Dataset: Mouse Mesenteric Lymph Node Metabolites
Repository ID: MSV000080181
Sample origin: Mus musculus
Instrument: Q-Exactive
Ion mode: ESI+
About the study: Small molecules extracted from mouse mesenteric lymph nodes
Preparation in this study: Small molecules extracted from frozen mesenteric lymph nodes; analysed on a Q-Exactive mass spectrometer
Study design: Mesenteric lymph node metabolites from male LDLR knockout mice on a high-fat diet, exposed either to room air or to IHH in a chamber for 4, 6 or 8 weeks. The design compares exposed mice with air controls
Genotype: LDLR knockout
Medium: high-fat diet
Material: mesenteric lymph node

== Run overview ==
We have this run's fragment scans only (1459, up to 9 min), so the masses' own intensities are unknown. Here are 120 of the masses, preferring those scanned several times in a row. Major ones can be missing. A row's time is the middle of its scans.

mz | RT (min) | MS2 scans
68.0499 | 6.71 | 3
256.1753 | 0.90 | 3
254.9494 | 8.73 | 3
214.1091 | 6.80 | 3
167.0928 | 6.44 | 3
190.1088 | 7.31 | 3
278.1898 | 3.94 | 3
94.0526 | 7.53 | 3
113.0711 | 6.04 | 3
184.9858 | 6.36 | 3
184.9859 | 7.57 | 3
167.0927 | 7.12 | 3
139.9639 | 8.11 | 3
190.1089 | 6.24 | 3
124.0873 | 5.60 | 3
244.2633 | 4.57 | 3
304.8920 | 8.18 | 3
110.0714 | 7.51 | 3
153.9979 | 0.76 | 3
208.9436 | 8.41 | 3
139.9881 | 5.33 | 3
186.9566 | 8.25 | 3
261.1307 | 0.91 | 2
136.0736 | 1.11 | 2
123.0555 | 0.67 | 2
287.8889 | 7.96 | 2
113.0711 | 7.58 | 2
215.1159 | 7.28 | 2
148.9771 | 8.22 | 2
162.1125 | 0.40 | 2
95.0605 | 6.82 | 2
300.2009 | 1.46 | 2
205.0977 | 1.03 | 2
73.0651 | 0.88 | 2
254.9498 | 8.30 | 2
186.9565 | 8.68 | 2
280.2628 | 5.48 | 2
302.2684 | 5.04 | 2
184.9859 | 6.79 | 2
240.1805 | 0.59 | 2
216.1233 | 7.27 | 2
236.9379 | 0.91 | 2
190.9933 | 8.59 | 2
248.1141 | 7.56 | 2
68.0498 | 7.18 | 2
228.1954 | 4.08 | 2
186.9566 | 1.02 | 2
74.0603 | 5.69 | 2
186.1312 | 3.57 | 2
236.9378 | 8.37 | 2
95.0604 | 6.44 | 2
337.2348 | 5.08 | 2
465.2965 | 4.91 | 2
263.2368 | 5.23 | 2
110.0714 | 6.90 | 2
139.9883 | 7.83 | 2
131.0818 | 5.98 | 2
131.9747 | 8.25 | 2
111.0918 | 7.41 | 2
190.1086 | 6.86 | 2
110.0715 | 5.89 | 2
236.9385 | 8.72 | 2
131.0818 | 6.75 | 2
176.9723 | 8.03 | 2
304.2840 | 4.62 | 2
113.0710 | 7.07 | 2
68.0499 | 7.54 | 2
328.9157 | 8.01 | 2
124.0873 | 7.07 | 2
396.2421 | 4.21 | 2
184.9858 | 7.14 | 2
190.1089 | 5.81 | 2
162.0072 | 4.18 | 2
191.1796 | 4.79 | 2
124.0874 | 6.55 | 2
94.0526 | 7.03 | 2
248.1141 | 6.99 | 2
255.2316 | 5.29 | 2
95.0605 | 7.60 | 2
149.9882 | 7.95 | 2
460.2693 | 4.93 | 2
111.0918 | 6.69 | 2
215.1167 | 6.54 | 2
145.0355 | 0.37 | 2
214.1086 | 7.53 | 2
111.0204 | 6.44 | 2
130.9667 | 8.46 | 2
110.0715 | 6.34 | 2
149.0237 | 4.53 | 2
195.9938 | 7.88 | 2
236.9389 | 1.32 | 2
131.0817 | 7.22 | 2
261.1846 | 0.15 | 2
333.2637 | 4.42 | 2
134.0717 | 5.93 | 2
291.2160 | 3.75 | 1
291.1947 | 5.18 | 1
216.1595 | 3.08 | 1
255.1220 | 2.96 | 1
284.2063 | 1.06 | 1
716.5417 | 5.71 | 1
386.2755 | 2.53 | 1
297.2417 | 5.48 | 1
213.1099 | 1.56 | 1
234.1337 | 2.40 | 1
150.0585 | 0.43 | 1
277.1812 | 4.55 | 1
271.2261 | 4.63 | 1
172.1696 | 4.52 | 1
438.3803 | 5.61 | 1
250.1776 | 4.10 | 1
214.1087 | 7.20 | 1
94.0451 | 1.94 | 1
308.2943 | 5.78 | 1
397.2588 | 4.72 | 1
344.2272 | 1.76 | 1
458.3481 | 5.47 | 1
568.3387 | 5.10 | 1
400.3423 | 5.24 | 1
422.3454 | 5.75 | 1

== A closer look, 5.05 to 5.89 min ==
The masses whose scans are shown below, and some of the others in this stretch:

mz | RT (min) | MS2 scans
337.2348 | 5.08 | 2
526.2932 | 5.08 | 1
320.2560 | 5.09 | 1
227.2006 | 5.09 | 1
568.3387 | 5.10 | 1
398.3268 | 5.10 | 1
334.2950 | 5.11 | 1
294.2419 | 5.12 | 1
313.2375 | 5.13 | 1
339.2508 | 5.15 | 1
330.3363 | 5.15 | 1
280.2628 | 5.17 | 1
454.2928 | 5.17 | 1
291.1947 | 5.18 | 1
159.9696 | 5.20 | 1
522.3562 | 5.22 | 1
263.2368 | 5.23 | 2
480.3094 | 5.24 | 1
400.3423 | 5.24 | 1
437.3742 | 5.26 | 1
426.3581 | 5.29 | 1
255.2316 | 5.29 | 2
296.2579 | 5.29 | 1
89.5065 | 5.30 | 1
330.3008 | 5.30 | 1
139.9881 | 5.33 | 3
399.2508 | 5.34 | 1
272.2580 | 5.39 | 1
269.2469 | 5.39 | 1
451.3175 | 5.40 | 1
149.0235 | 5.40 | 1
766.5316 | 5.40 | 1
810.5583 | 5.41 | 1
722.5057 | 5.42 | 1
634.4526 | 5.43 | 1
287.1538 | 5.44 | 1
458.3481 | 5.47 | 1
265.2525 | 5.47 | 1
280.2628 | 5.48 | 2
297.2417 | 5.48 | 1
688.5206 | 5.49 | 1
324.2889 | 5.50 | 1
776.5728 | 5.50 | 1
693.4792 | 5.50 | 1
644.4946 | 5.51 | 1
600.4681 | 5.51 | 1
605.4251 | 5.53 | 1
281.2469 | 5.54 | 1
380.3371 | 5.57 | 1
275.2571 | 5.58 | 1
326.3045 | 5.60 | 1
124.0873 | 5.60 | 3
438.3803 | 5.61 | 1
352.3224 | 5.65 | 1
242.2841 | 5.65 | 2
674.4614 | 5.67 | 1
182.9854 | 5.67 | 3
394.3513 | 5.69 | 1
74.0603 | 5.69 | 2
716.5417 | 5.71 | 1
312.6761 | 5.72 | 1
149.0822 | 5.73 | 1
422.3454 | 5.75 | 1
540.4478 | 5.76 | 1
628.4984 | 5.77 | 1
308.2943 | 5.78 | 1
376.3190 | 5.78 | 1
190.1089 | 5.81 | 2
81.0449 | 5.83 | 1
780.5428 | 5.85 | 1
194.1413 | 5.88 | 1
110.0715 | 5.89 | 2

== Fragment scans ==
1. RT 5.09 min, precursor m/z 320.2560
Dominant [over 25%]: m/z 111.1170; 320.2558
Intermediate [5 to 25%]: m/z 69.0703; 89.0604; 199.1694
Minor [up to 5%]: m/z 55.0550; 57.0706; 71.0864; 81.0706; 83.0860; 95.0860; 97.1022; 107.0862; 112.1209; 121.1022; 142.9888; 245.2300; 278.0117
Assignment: Fragments with one fitting formula: 111.1170 C8H15+, 107.0862 C8H11+, 95.0860 C7H11+, 89.0604 C4H9O2+, 69.0703 C5H9+, 57.0706 C4H9+. Often a marker: 89.0604 (polyethylene glycol unit); isomers are possible. Formula: undetermined. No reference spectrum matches.

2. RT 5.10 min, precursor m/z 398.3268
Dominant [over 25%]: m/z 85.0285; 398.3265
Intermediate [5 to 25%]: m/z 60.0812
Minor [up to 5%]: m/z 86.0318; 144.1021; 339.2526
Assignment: Composition C23H44NO4+; not identified further. Confidence 1.00. Likely class: Fatty Acyls.
Fragment ions:
  398.3265 = C23H44NO4+ precursor
  85.0285 = C4H5O2+
  60.0812 = C3H10N+

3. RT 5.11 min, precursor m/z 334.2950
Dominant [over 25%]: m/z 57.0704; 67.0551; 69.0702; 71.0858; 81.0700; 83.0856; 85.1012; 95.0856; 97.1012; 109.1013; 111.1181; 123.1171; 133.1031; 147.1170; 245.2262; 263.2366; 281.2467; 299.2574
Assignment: [M+NH4]+ of C18H36O4. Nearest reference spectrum 9,10-Dihydroxystearic acid, C(O)(CCCCCCCC)C(O)CCCCCCCC(=O)O; the fit is partial, so an isomer is as likely. Branching and double-bond position are not determined by this spectrum.
Fragment ions:
  299.2574 = C18H35O3+ (loss of H2O + NH3)
  281.2467 = C18H33O2+ (loss of 2 H2O + NH3)
  263.2366 = C18H31O+
  245.2262 = C18H29+
  109.1013 = C8H13+
  97.1012 = C7H13+
  95.0856 = C7H11+
  83.0856 = C6H11+
  81.0700 = C6H9+
  71.0858 = C5H11+
  69.0702 = C5H9+
  67.0551 = C5H7+
  57.0704 = C4H9+

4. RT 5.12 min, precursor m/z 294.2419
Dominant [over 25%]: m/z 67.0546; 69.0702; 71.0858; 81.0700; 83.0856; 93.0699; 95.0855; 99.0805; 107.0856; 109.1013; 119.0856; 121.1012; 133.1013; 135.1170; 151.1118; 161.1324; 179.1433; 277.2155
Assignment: Composition C18H32NO2+; not identified further. Confidence 0.98.
Fragment ions:
  277.2155 = C18H29O2+ (loss of NH3)
  179.1433 = C12H19O+
  161.1324 = C12H17+
  151.1118 = C10H15O+
  135.1170 = C10H15+
  133.1013 = C10H13+
  121.1012 = C9H13+
  119.0856 = C9H11+
  109.1013 = C8H13+
  107.0856 = C8H11+
  99.0805 = C6H11O+
  95.0855 = C7H11+
  93.0699 = C7H9+
  83.0856 = C6H11+
  81.0700 = C6H9+
  71.0858 = C5H11+
  69.0702 = C5H9+
  67.0546 = C5H7+

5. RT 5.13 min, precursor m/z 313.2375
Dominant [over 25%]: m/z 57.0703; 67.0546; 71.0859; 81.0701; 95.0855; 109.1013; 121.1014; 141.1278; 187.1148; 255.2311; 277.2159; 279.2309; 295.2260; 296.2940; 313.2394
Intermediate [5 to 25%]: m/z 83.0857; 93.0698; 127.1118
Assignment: Composition C18H33O4+; not identified further. Confidence 1.00.
Fragment ions:
  313.2394 = C18H33O4+ precursor
  295.2260 = C18H31O3+ (loss of H2O)
  277.2159 = C18H29O2+ (loss of 2 H2O)
  255.2311 = C16H31O2+ (loss of C2H2O2)
  141.1278 = C9H17O+
  127.1118 = C8H15O+
  121.1014 = C9H13+
  109.1013 = C8H13+
  95.0855 = C7H11+
  93.0698 = C7H9+
  83.0857 = C6H11+
  81.0701 = C6H9+
  71.0859 = C5H11+
  67.0546 = C5H7+
  57.0703 = C4H9+

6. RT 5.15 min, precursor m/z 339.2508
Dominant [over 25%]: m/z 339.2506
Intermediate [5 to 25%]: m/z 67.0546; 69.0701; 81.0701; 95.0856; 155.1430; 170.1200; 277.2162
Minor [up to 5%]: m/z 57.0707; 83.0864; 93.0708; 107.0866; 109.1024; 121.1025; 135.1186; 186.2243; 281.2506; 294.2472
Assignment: Elutes with scan 3, and the two masses fit one molecule, C18H36O4, as [M+NH4]+ there and [M+Na]+ here. Likely 9,10-Dihydroxystearic acid, CCCCCCCCC(O)C(O)CCCCCCCC(=O)O or a close isomer (C18H36O4, [M+Na]+). Confidence 0.86. Likely class: Fatty Acyls. Another ion of the same compound would help confirm this.
Fragment ions:
  339.2506 = C18H36NaO4+ precursor
  155.1430 = C10H19O+
  109.1024 = C8H13+
  107.0866 = C8H11+
  95.0856 = C7H11+
  93.0708 = C7H9+
  83.0864 = C6H11+
  81.0701 = C6H9+
  69.0701 = C5H9+
  67.0546 = C5H7+
  57.0707 = C4H9+

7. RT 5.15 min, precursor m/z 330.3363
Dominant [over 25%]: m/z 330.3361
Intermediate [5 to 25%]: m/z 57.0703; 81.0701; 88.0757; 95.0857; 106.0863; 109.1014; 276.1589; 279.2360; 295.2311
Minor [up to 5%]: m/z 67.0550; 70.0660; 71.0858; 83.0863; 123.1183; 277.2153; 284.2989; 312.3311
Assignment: Ion formula probably C20H44NO2+.

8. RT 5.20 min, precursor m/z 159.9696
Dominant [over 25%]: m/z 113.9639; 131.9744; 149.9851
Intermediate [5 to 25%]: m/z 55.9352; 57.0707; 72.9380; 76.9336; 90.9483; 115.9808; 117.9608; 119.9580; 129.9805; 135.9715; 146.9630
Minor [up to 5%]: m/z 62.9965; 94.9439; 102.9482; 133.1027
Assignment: Likely inorganic or metal-containing ion. Confidence 0.80.

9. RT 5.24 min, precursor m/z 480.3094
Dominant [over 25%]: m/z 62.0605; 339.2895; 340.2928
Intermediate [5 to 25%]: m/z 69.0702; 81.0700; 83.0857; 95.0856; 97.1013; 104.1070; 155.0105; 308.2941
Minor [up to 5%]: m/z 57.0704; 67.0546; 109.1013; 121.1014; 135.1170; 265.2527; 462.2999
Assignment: LPE 18:1, C23H46NO7P, [M+H]+; lysophosphatidylethanolamine by its class-specific fragments. Double-bond position and branching are not determined.
Fragment ions:
  339.2895 = C21H39O3+
  308.2941 = C20H38NO+
  265.2527 = C18H33O+
  155.0105 = C3H8O5P+
  135.1170 = C10H15+
  121.1014 = C9H13+
  109.1013 = C8H13+
  97.1013 = C7H13+
  95.0856 = C7H11+
  83.0857 = C6H11+
  81.0700 = C6H9+
  69.0702 = C5H9+
  67.0546 = C5H7+
  62.0605 = C2H8NO+

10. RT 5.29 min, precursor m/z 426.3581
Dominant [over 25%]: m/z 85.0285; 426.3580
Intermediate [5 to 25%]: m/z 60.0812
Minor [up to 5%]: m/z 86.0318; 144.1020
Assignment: Composition C25H48NO4+; not identified further. Confidence 1.00.
Fragment ions:
  426.3580 = C25H48NO4+ precursor
  85.0285 = C4H5O2+
  60.0812 = C3H10N+

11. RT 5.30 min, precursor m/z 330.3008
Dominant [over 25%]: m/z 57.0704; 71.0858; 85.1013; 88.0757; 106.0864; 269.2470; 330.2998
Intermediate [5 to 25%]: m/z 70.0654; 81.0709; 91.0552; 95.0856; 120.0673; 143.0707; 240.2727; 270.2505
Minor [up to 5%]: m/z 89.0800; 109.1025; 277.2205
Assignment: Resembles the [M+H]+ spectrum of Lauryl diethanolamide (CCCCCCCCCCCC(=O)N(CCO)CCO, m/z 288.2533); the precursor differs by +C3H6. 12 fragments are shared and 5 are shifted. Formula C19H39NO3, [M+H]+. Probably C3H6 more (longer chain); the site is not known. The scaffold is a hypothesis.
Fragment ions:
  330.2998 = C19H40NO3+ precursor
  269.2470 = C17H33O2+ (loss of C2H7NO)
  106.0864 = C4H12NO2+
  95.0856 = C7H11+
  88.0757 = C4H10NO+
  85.1013 = C6H13+
  81.0709 = C6H9+
  71.0858 = C5H11+
  70.0654 = C4H8N+
  57.0704 = C4H9+

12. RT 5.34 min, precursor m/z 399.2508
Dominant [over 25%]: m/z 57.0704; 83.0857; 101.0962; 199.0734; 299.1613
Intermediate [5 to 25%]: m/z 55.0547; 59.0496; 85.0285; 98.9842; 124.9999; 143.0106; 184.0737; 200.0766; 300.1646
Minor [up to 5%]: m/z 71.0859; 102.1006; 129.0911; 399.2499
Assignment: C18H39O7P, seen as [M+H]+; assigned to Tri(butoxyethyl)phosphate, CCCCOCCOP(=O)(OCCOCCCC)OCCOCCCC. Confidence 0.95. Likely class: Organic phosphoric acids and derivatives.
Fragment ions:
  399.2499 = C18H40O7P+ precursor
  299.1613 = C12H28O6P+ (*OP(=O)(OCCOCCCC)OCCOCCCC)
  199.0734 = C6H16O5P+
  143.0106 = C2H8O5P+
  129.0911 = C7H13O2+
  124.9999 = C2H6O4P+
  101.0962 = C6H13O+ (*CCOCCCC)
  98.9842 = H4O4P+
  85.0285 = C4H5O2+
  83.0857 = C6H11+
  59.0496 = C3H7O+
  57.0704 = C4H9+ (*CCCC)
  55.0547 = C4H7+
Chance of each structure for C18H39O7P [M+H]+:
  Tri(butoxyethyl)phosphate, CCCCOCCOP(=O)(OCCOCCCC)OCCOCCCC: 0.95
  not listed: 0.05

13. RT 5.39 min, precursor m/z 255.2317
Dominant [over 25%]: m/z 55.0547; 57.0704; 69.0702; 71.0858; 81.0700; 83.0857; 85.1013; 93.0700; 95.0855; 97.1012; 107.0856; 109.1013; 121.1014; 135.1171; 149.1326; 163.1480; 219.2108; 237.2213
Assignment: Composition C16H31O2+; not identified further. Confidence 1.00.
Fragment ions:
  237.2213 = C16H29O+ (loss of H2O)
  219.2108 = C16H27+ (loss of 2 H2O)
  135.1171 = C10H15+
  121.1014 = C9H13+
  109.1013 = C8H13+
  107.0856 = C8H11+
  97.1012 = C7H13+
  95.0855 = C7H11+
  93.0700 = C7H9+
  85.1013 = C6H13+
  83.0857 = C6H11+
  81.0700 = C6H9+
  71.0858 = C5H11+
  69.0702 = C5H9+
  57.0704 = C4H9+
  55.0547 = C4H7+

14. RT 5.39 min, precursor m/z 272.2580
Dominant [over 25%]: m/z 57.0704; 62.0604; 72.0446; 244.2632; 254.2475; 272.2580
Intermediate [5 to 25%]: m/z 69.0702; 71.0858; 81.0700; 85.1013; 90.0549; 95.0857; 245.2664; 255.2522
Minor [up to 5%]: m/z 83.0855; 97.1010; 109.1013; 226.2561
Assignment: NAE 14:0, C16H33NO2, [M+H]+; N-acylethanolamine by its class-specific fragments. The spectrum gives chain length, not branching or attachment site.
Fragment ions:
  272.2580 = C16H34NO2+ precursor
  254.2475 = C16H32NO+ (loss of H2O)
  244.2632 = C15H34NO+ (loss of CO)
  109.1013 = C8H13+
  97.1010 = C7H13+
  95.0857 = C7H11+
  90.0549 = C3H8NO2+
  85.1013 = C6H13+
  83.0855 = C6H11+
  81.0700 = C6H9+
  72.0446 = C3H6NO+
  71.0858 = C5H11+
  69.0702 = C5H9+
  62.0604 = C2H8NO+
  57.0704 = C4H9+

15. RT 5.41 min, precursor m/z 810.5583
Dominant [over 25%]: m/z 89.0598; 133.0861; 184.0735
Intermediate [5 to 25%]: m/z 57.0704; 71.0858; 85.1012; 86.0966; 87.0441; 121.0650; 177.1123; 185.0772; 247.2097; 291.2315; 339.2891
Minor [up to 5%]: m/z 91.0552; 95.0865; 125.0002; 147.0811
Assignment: Fragments with one fitting formula: 89.0598 C4H9O2+, 87.0441 C4H7O2+, 86.0966 C5H12N+, 85.1012 C6H13+, 71.0858 C5H11+, 57.0704 C4H9+. Often a marker: 89.0598 (polyethylene glycol unit); isomers are possible. Formula: undetermined. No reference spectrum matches.

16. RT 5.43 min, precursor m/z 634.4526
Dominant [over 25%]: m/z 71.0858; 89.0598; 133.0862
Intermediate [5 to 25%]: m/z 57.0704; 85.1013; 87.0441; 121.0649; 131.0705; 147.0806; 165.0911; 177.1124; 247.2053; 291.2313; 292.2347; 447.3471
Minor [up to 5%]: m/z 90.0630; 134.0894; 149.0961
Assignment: Putatively Nonoxynol-9 (C33H60O10, [M+NH4]+): CCCCCCCCCc1ccc(OCCOCCOCCOCCOCCOCCOCCOCCOCCO)cc1.
Fragment ions:
  291.2313 = C19H31O2+ (*CCOCCOc1ccc(CCCCCCCCC)cc1)
  247.2053 = C17H27O+ (*CCOc1ccc(CCCCCCCCC)cc1)
  177.1124 = C8H17O4+ (*CCOCCOCCOCCO)
  165.0911 = C10H13O2+
  149.0961 = C10H13O+
  147.0806 = C10H11O+
  133.0862 = C6H13O3+ (*CCOCCOCCO)
  131.0705 = C6H11O3+
  121.0649 = C8H9O+
  89.0598 = C4H9O2+ (*CCOCCO)
  87.0441 = C4H7O2+
  85.1013 = C6H13+ (*CCCCCC)
  71.0858 = C5H11+ (*CCCCC)
  57.0704 = C4H9+ (*CCCC)

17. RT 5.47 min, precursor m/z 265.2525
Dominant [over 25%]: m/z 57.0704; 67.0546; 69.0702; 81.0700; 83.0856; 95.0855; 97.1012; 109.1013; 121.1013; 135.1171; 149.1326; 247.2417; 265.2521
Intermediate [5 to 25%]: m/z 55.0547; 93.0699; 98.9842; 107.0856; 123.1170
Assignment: Composition C18H33O+; not identified further. Confidence 1.00.
Fragment ions:
  265.2521 = C18H33O+ precursor
  247.2417 = C18H31+ (loss of H2O)
  149.1326 = C11H17+
  135.1171 = C10H15+
  123.1170 = C9H15+
  121.1013 = C9H13+
  109.1013 = C8H13+
  107.0856 = C8H11+
  97.1012 = C7H13+
  95.0855 = C7H11+
  93.0699 = C7H9+
  83.0856 = C6H11+
  81.0700 = C6H9+
  69.0702 = C5H9+
  67.0546 = C5H7+
  57.0704 = C4H9+
  55.0547 = C4H7+

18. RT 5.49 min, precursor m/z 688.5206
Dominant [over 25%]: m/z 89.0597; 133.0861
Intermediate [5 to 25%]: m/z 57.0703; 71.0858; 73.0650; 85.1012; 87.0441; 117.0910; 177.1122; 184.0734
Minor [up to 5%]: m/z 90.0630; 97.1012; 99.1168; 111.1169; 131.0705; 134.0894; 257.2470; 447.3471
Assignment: Tentatively CCCCCCCCCCCCOCCOCCOCCOCCOCCOCCOCCOCCOCCOCCOCCO or a related isomer (C34H70O12, [M+NH4]+). Confidence 0.57.
Fragment ions:
  257.2470 = C16H33O2+
  177.1122 = C8H17O4+
  133.0861 = C6H13O3+
  117.0910 = C6H13O2+
  89.0597 = C4H9O2+
  87.0441 = C4H7O2+
  85.1012 = C6H13+
  73.0650 = C4H9O+
  71.0858 = C5H11+
  57.0703 = C4H9+

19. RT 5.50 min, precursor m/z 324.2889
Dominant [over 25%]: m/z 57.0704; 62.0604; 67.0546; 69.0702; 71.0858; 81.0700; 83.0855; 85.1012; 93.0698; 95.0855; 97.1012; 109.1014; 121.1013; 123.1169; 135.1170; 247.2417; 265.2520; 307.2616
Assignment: Lipid: NAE 18:2 (C20H37NO2, [M+H]+).
Fragment ions:
  307.2616 = C20H35O2+ (loss of NH3)
  265.2520 = C18H33O+ (loss of C2H5NO)
  247.2417 = C18H31+ (loss of C2H7NO2)
  135.1170 = C10H15+
  123.1169 = C9H15+
  121.1013 = C9H13+
  109.1014 = C8H13+
  97.1012 = C7H13+
  95.0855 = C7H11+
  93.0698 = C7H9+
  85.1012 = C6H13+
  83.0855 = C6H11+
  81.0700 = C6H9+
  71.0858 = C5H11+
  69.0702 = C5H9+
  67.0546 = C5H7+
  62.0604 = C2H8NO+
  57.0704 = C4H9+

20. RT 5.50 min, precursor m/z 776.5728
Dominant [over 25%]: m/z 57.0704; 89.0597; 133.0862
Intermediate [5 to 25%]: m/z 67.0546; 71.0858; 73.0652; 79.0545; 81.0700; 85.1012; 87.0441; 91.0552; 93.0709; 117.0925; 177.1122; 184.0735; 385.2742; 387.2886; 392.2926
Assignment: C38H82NO14+; most likely C38H78O14 as [M+NH4]+. No structure assigned. Confidence 0.88.
Fragment ions:
  387.2886 = C25H39O3+
  385.2742 = C25H37O3+
  177.1122 = C8H17O4+
  133.0862 = C6H13O3+
  93.0709 = C7H9+
  91.0552 = C7H7+
  89.0597 = C4H9O2+
  87.0441 = C4H7O2+
  85.1012 = C6H13+
  81.0700 = C6H9+
  79.0545 = C6H7+
  73.0652 = C4H9O+
  71.0858 = C5H11+
  67.0546 = C5H7+
  57.0704 = C4H9+
Chance of each structure for C38H78O14 [M+NH4]+:
  CCCCCCCCCCCCOCCOCCOCCOCCOCCOCCOCCOCCOCCOCCOCCOCCOCCO: 0.47
  not listed: 0.53

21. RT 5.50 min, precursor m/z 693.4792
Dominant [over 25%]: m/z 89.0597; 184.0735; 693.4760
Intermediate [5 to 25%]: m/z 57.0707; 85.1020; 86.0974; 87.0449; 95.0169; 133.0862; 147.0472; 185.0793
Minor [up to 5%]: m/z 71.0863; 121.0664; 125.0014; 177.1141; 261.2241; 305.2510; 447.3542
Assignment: Elutes with scan 18, and the two masses fit one molecule, C34H70O12, as [M+NH4]+ there and [M+Na]+ here. From this scan alone: Fragments with one fitting formula: 89.0597 C4H9O2+, 87.0449 C4H7O2+, 86.0974 C5H12N+, 85.1020 C6H13+, 57.0707 C4H9+. Often a marker: 89.0597 (polyethylene glycol unit); isomers are possible. Formula: undetermined. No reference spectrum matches.

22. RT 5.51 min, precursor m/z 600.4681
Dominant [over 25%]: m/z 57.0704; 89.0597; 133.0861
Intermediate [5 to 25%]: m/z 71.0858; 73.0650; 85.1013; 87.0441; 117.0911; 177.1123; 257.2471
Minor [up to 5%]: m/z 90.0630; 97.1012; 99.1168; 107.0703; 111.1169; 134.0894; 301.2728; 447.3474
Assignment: [M+NH4]+ of Polidocanol (C30H62O10); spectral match. CCCCCCCCCCCCOCCOCCOCCOCCOCCOCCOCCOCCOCCO Chain, branch and double-bond positions are not determined.
Fragment ions:
  301.2728 = C18H37O3+
  257.2471 = C16H33O2+
  177.1123 = C8H17O4+
  133.0861 = C6H13O3+
  117.0911 = C6H13O2+
  111.1169 = C8H15+
  107.0703 = C4H11O3+
  99.1168 = C7H15+
  97.1012 = C7H13+
  89.0597 = C4H9O2+
  87.0441 = C4H7O2+
  85.1013 = C6H13+
  73.0650 = C4H9O+
  71.0858 = C5H11+
  57.0704 = C4H9+

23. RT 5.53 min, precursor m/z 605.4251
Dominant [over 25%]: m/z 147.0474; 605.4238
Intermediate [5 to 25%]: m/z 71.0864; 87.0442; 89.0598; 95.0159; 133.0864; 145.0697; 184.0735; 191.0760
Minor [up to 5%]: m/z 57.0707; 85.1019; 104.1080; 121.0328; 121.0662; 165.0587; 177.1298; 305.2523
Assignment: Elutes with scan 22, and together they fit one molecule, C30H62O10, as [M+NH4]+ there and [M+Na]+ here. So this ion is probably C30H62NaO10+.

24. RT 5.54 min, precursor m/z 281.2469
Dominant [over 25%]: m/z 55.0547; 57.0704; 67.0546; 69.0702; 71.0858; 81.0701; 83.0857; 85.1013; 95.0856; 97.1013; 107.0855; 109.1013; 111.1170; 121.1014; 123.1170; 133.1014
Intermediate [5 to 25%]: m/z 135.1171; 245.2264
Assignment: Composition C18H33O2+; not identified further. Confidence 1.00.
Fragment ions:
  245.2264 = C18H29+ (loss of 2 H2O)
  135.1171 = C10H15+
  133.1014 = C10H13+
  123.1170 = C9H15+
  121.1014 = C9H13+
  111.1170 = C8H15+
  109.1013 = C8H13+
  107.0855 = C8H11+
  97.1013 = C7H13+
  95.0856 = C7H11+
  85.1013 = C6H13+
  83.0857 = C6H11+
  81.0701 = C6H9+
  71.0858 = C5H11+
  69.0702 = C5H9+
  67.0546 = C5H7+
  57.0704 = C4H9+
  55.0547 = C4H7+

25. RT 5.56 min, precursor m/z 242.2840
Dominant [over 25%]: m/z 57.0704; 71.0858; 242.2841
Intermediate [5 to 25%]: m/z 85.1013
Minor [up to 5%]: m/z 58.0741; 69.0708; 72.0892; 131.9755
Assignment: Composition C16H36N+; not identified further. Confidence 1.00.
Fragment ions:
  242.2841 = C16H36N+ precursor
  85.1013 = C6H13+
  71.0858 = C5H11+
  57.0704 = C4H9+

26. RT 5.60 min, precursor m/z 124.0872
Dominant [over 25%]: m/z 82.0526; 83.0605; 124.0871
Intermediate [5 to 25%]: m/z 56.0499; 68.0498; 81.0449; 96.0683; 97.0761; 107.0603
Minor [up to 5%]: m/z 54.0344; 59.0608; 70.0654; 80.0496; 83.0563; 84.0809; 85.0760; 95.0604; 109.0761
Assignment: Composition C6H10N3+; not identified further. Confidence 1.00.
Fragment ions:
  124.0871 = C6H10N3+ precursor
  107.0603 = C6H7N2+ (loss of NH3)
  97.0761 = C5H9N2+ (loss of HCN)
  95.0604 = C5H7N2+ (loss of CH3N)
  85.0760 = C4H9N2+ (loss of C2HN)
  84.0809 = C5H10N+ (loss of CN2)
  83.0605 = C4H7N2+ (loss of C2H3N)
  81.0449 = C4H5N2+ (loss of C2H5N)
  80.0496 = C5H6N+ (loss of CH4N2)
  70.0654 = C4H8N+ (loss of C2H2N2)
  68.0498 = C4H6N+ (loss of C2H4N2)
  59.0608 = C2H7N2+ (loss of C4H3N)
  56.0499 = C3H6N+ (loss of C3H4N2)
  54.0344 = C3H4N+ (loss of C3H6N2)

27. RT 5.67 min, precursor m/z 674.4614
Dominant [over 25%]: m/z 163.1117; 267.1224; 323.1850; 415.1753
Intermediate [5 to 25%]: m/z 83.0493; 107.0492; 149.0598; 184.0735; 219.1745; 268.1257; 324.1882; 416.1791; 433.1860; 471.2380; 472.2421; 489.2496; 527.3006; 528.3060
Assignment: Likely CC(C)(C)c1cc(CCC(=O)OCC(CO)(CO)COC(=O)CCc2cc(C(C)(C)C)c(O)c(C(C)(C)C)c2)cc(C(C)(C)C)c1O (C39H60O8, [M+NH4]+). Confidence 0.75. Likely class: Benzene and substituted derivatives.
Fragment ions:
  489.2496 = C27H37O8+
  433.1860 = C23H29O8+
  323.1850 = C18H27O5+
  267.1224 = C14H19O5+
  219.1745 = C15H23O+ (*Cc1cc(C(C)(C)C)c(O)c(C(C)(C)C)c1)
  163.1117 = C11H15O+
  149.0598 = C9H9O2+
  107.0492 = C7H7O+ hydroxybenzyl
  83.0493 = C5H7O+
Chance of each structure for C39H60O8 [M+NH4]+:
  CC(C)(C)c1cc(CCC(=O)OCC(CO)(CO)COC(=O)CCc2cc(C(C)(C)C)c(O)c(C(C)(C)C)c2)cc(C(C)(C)C)c1O: 0.75
  not listed: 0.25

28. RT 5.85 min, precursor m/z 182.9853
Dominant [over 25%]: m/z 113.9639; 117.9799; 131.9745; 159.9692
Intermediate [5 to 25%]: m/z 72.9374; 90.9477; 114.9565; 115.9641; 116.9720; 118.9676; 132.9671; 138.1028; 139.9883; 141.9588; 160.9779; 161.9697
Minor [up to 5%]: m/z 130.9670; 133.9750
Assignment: Likely inorganic or metal-containing ion. Confidence 0.80.

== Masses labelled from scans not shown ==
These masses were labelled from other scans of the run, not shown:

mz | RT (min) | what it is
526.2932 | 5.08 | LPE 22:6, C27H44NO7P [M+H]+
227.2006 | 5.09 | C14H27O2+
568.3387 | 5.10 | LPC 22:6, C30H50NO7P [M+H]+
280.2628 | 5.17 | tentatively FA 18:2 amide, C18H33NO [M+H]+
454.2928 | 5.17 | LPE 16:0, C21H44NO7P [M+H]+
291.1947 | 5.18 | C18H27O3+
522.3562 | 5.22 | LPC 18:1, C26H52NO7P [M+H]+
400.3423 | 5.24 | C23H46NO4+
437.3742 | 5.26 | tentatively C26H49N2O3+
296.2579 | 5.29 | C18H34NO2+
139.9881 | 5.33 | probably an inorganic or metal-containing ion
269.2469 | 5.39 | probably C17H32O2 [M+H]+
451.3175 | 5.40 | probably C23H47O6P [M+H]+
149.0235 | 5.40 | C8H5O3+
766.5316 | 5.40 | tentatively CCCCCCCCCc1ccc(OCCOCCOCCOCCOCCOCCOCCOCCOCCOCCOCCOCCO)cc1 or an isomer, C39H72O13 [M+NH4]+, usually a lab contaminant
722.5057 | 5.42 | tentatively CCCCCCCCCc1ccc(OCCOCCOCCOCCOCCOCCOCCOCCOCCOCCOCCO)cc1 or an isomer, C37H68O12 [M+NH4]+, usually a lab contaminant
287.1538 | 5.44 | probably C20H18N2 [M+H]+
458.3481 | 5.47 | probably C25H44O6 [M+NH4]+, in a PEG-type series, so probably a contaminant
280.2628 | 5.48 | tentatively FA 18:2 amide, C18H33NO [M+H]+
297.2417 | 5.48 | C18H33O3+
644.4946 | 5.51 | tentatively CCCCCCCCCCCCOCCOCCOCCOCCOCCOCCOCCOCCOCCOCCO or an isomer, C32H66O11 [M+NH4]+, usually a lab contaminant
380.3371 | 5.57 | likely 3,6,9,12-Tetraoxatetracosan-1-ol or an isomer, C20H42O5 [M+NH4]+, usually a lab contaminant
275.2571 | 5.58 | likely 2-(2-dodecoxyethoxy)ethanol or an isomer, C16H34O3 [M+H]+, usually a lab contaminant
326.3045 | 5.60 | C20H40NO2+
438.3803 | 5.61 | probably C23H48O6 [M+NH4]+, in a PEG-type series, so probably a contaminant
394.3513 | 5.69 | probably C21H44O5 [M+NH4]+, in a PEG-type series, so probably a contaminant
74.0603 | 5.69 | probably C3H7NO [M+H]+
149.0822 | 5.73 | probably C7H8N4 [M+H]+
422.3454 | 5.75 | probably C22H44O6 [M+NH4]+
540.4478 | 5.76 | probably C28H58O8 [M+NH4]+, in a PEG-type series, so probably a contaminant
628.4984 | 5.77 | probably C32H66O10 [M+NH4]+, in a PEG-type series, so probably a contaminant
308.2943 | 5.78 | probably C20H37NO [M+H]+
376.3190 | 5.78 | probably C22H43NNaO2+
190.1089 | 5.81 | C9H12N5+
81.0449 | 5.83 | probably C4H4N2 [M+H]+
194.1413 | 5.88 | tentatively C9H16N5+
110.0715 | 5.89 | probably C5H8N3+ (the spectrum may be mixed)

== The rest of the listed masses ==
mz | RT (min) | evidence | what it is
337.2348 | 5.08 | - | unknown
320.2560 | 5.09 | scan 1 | unknown
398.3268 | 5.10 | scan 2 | C23H44NO4+
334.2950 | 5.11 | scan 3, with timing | probably [M+NH4]+ of the molecule that gives 339.2508 (likely 9,10-Dihydroxystearic acid or an isomer)
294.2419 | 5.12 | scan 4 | C18H32NO2+
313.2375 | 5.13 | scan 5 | C18H33O4+
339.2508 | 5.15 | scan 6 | likely 9,10-Dihydroxystearic acid or an isomer, C18H36O4 [M+Na]+
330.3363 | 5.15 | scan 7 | tentatively C20H44NO2+
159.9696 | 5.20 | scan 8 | probably an inorganic or metal-containing ion
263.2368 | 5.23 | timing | probably [M+H-NH3]+ of the molecule that gives 280.2628 (tentatively FA 18:2 amide)
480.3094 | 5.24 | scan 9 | LPE 18:1, C23H46NO7P [M+H]+
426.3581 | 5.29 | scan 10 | C25H48NO4+
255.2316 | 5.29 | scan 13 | C16H31O2+
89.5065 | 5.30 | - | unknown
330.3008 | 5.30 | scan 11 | probably C19H39NO3 [M+H]+
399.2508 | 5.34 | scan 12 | Tri(butoxyethyl)phosphate, C18H39O7P [M+H]+, usually a lab contaminant
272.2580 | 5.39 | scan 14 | NAE 14:0, C16H33NO2 [M+H]+
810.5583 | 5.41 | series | likely an ethoxylated polymer, in a series 44.026 Da apart in neutral mass
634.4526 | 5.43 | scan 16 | putatively Nonoxynol-9, C33H60O10 [M+NH4]+, usually a lab contaminant
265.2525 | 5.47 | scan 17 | C18H33O+
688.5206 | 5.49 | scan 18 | tentatively CCCCCCCCCCCCOCCOCCOCCOCCOCCOCCOCCOCCOCCOCCOCCO or an isomer, C34H70O12 [M+NH4]+, usually a lab contaminant
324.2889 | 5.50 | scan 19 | NAE 18:2, C20H37NO2 [M+H]+
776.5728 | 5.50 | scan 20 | probably C38H78O14 [M+NH4]+
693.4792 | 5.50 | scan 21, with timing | probably [M+Na]+ of the molecule that gives 688.5206 (C34H70O12), usually a lab contaminant
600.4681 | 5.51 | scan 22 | putatively Polidocanol or an isomer, C30H62O10 [M+NH4]+, usually a lab contaminant
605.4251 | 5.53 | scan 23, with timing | probably [M+Na]+ of the molecule that gives 600.4681 (putatively Polidocanol or an isomer), usually a lab contaminant
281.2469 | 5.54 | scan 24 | C18H33O2+
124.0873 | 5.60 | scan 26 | C6H10N3+
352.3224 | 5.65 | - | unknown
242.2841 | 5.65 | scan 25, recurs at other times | C16H36N+ (perhaps background, or a peak's tail)
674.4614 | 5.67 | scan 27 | likely CC(C)(C)c1cc(CCC(=O)OCC(CO)(CO)COC(=O)CCc2cc(C(C)(C)C)c(O)c(C(C)(C)C)c2)cc(C(C)(C)C)c1O, C39H60O8 [M+NH4]+, usually a lab contaminant
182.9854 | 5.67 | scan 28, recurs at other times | probably an inorganic or metal-containing ion (perhaps background, or a peak's tail)
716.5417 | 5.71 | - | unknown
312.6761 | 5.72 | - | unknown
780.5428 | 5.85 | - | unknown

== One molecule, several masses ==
- At 5.15 min, 2 masses probably come from one molecule, likely 9,10-Dihydroxystearic acid or an isomer (C18H36O4): 339.2508 [M+Na]+ and 334.2950 [M+NH4]+.
- At 5.17 min, 2 masses probably come from one molecule, tentatively FA 18:2 amide (C18H33NO): 280.2628 [M+H]+ and 263.2368 [M+H-NH3]+.
- At 5.49 min, 2 masses probably come from one molecule, tentatively CCCCCCCCCCCCOCCOCCOCCOCCOCCOCCOCCOCCOCCOCCOCCO or an isomer (C34H70O12), usually a lab contaminant: 688.5206 [M+NH4]+ and 693.4792 [M+Na]+.
- At 5.51 min, 2 masses probably come from one molecule, putatively Polidocanol or an isomer (C30H62O10), usually a lab contaminant: 600.4681 [M+NH4]+ and 605.4251 [M+Na]+.